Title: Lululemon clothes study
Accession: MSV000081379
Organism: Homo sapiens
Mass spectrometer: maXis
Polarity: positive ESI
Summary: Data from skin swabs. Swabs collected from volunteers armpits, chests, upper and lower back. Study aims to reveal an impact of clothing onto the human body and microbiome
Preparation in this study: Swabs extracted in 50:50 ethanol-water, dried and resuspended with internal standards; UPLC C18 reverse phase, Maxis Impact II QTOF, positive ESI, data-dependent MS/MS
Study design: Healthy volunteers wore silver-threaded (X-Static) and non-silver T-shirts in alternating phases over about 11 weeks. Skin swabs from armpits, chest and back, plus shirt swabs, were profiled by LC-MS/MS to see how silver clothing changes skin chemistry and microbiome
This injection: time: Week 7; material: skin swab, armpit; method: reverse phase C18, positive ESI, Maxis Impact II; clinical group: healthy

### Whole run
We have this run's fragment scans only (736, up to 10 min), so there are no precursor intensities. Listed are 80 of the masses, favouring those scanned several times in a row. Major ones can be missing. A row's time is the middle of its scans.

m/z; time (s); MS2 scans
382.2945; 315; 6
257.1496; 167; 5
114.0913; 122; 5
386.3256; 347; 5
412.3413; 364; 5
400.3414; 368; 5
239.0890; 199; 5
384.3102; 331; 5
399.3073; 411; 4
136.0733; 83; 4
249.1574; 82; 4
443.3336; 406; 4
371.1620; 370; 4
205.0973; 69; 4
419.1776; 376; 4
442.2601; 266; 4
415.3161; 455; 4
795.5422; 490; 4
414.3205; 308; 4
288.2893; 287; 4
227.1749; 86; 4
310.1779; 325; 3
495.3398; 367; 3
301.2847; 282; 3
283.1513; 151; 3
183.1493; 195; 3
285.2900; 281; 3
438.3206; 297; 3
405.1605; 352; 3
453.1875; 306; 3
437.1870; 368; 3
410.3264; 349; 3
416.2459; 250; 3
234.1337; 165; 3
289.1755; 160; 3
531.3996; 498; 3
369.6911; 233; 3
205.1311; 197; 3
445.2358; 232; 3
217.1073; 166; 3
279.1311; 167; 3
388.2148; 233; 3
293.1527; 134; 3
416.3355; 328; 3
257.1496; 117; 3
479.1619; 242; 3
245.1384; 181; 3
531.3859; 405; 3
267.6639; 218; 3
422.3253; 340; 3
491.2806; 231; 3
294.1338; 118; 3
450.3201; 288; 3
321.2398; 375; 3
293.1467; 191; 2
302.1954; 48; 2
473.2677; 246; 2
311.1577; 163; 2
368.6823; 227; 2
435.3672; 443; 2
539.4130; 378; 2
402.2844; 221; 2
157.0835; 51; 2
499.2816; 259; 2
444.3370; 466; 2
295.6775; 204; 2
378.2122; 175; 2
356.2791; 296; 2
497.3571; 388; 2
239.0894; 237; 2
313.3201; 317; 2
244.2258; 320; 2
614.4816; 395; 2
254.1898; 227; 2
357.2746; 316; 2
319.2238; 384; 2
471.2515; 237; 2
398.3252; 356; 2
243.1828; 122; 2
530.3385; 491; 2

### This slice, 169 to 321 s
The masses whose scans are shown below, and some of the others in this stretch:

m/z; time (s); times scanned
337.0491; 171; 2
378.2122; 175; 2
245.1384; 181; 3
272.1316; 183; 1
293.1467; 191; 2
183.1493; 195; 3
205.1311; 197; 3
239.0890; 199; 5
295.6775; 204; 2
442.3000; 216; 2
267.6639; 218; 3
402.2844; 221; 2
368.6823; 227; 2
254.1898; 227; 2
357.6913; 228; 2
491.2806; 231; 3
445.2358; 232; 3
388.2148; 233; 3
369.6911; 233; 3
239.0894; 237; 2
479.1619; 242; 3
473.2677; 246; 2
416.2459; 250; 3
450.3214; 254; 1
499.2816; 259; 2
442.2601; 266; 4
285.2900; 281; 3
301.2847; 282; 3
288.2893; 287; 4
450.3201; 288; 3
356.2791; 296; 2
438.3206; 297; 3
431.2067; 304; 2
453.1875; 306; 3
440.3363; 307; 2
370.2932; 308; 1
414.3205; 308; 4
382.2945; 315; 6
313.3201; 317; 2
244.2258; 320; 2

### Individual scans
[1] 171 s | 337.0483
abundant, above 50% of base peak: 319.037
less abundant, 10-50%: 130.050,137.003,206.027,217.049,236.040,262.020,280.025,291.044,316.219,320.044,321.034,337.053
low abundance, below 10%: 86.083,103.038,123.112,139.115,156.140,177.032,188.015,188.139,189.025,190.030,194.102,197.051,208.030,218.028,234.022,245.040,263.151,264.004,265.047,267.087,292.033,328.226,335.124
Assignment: Losses from the precursor: H2O to 319.037, CH2O2 to 291.044, C2H5NO2 to 262.020. Candidate ion formulas, none certain: C14H13N2O6S+ 0.70. If right, neutral C14H12N2O6S, [M+H]+. Under C14H13N2O6S+: peaks explained: 319.037 C14H11N2O5S+, 291.044 C13H11N2O4S+, 280.025 C12H10NO5S+, 262.020 C12H8NO4S+, 245.040 C12H9N2O2S+, 236.040 C11H10NO3S+, 234.022 C11H8NO3S+, 218.028 C11H8NO2S+, 217.049 C12H9O4+, 206.027 C10H8NO2S+, 137.003 C2H5N2O3S+, 130.050 C5H8NO3+, 103.038 C4H7O3+.

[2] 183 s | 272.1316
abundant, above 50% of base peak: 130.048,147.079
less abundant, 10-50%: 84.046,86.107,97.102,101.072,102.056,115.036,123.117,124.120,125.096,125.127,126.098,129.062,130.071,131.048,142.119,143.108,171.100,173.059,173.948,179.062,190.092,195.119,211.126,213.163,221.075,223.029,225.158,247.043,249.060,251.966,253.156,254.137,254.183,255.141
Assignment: By mass alone: 143.108 C8H15O2+, 102.056 C4H8NO2+, 101.072 C4H9N2O+, 97.102 C7H13+, 84.046 C4H6NO+.

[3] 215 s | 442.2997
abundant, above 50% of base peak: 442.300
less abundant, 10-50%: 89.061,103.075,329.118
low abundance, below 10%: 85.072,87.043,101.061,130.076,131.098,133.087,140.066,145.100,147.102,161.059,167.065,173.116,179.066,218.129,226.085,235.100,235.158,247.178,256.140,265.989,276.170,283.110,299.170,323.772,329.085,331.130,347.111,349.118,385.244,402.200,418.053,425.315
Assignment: By mass alone: 89.061 C4H9O2+, 87.043 C4H7O2+.

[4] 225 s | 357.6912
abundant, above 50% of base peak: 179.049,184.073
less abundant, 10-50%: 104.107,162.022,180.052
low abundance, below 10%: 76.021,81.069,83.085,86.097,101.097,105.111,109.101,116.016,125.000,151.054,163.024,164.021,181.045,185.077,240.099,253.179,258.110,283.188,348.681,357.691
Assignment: By mass alone: 104.107 C5H14NO+, 83.085 C6H11+.

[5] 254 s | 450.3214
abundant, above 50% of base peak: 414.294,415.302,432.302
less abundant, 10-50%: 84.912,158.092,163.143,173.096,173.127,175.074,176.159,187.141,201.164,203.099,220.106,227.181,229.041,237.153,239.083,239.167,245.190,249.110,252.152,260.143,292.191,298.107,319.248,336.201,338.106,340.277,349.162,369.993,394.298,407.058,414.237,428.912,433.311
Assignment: Ion formula probably C26H44NO5+. Some main peaks are unassigned, so the spectrum may be mixed.

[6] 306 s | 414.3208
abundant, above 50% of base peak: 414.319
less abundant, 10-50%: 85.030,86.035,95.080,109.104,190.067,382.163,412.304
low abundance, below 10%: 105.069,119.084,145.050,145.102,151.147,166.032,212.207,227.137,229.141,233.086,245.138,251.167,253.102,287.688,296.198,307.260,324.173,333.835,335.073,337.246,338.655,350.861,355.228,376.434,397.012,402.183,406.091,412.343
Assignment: Ion formula probably C23H44NO5+. A better scan would help confirm this.

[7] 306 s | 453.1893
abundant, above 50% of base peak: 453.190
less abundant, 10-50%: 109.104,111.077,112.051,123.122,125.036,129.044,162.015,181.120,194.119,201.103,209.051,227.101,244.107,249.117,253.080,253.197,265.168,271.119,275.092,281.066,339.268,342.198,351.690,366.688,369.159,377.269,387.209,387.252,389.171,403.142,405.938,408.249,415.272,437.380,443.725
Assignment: Ion formula probably C24H30NaO7+. Another ion of the same compound would help confirm this. Some main peaks are unassigned, so the spectrum may be mixed.

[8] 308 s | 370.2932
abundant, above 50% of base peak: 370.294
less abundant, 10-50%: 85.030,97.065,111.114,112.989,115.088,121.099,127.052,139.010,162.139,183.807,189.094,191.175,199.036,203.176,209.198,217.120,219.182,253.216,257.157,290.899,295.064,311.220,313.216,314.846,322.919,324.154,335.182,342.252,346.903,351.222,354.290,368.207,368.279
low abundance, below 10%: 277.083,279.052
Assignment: Ion formula probably C21H40NO4+. A better scan would help confirm this.

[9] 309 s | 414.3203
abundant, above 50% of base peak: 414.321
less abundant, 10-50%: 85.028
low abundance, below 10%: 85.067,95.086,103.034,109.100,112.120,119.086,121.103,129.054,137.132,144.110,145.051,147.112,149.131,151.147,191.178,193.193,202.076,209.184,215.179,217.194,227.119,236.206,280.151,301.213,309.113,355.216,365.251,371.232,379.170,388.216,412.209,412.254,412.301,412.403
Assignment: Ion formula probably C23H44NO5+. A better scan would help confirm this.

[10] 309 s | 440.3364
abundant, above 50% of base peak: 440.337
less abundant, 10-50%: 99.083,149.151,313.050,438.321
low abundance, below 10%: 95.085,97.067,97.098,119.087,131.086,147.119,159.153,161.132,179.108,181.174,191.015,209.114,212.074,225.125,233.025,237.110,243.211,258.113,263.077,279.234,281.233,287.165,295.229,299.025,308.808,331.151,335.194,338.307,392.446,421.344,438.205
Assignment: Ion formula probably C25H46NO5+.

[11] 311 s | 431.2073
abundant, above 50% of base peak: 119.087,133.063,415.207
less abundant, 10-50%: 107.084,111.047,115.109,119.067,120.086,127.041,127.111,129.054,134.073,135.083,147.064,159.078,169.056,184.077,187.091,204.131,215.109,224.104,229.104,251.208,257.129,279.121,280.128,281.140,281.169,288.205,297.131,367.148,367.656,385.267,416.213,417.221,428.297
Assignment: Ion formula probably C24H31O7+. Some main peaks are unassigned, so the spectrum may be mixed.

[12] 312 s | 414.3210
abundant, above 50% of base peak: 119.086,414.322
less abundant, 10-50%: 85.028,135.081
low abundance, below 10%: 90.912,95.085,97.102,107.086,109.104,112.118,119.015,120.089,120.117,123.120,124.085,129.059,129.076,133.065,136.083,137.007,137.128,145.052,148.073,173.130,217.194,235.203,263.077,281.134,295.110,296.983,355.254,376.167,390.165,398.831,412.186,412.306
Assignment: Ion formula probably C23H44NO5+. (p = 0.88).
Assigned peaks:
  414.322: C23H44NO5+ (precursor)
  135.081: C9H11O+
  133.065: C9H9O+
  119.086: C9H11+
  107.086: C8H11+
  85.028: C4H5O2+

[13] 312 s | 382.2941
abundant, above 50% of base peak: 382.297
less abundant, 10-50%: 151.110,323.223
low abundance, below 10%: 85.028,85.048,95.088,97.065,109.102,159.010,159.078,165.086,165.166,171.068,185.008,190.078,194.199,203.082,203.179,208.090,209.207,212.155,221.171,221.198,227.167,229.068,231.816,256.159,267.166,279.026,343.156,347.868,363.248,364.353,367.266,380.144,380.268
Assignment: Ion formula probably C22H40NO4+. A better scan would help confirm this.

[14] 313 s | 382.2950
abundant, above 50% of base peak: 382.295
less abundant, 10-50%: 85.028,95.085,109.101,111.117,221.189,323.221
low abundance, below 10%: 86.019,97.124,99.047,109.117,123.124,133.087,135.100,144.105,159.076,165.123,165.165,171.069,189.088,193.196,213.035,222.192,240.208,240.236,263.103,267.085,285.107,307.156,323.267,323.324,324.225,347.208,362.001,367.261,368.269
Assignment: Ion formula probably C22H40NO4+.

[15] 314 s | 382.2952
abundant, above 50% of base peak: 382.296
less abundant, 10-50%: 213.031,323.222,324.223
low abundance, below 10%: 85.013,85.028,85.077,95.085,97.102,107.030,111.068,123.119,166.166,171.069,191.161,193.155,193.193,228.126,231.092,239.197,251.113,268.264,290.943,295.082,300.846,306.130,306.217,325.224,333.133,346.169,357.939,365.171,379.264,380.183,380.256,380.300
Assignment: Ion formula probably C22H40NO4+.

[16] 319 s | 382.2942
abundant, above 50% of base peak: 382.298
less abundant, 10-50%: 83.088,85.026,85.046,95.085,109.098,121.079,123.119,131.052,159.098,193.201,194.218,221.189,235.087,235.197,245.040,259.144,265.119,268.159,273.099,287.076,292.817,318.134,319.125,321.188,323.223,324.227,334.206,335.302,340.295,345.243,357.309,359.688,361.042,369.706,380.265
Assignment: Ion formula probably C22H40NO4+. A better scan would help confirm this. Some main peaks are unassigned, so the spectrum may be mixed.

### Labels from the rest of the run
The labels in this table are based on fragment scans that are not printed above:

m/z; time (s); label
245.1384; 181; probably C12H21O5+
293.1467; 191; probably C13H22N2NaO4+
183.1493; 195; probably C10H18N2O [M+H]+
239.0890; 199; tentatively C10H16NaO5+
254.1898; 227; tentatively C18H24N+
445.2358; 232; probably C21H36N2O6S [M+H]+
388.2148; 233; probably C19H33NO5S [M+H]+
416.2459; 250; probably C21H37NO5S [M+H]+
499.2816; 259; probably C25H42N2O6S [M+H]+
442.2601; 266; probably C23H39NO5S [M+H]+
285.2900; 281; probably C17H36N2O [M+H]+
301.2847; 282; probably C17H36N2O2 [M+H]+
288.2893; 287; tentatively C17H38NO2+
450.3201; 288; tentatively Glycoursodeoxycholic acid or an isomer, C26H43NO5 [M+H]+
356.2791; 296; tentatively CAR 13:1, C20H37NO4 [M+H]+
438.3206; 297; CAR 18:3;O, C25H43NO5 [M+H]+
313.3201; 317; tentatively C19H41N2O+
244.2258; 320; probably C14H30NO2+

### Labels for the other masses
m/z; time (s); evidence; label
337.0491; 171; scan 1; unassigned
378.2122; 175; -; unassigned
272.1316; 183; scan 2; unassigned
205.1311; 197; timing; probably [M+Na]+ of the molecule that gives 183.1493 (C10H18N2O)
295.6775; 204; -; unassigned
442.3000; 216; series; likely a PEG-type polymer or detergent, in a series with steps of C2H4O
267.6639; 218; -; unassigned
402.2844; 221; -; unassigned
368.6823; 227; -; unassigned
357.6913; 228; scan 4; unassigned
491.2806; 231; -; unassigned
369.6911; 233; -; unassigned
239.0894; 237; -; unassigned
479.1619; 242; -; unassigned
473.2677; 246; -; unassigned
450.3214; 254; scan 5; tentatively C26H44NO5+ (the spectrum may be mixed)
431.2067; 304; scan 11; tentatively C24H31O7+ (the spectrum may be mixed)
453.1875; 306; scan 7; tentatively C24H30NaO7+ (the spectrum may be mixed)
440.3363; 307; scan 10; tentatively C25H46NO5+
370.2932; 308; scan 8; tentatively C21H40NO4+
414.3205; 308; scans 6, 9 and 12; tentatively C23H44NO5+
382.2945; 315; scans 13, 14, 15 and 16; tentatively C22H40NO4+

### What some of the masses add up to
- At 195 s, 2 masses probably come from one molecule, C10H18N2O: 183.1493 [M+H]+ and 205.1311 [M+Na]+.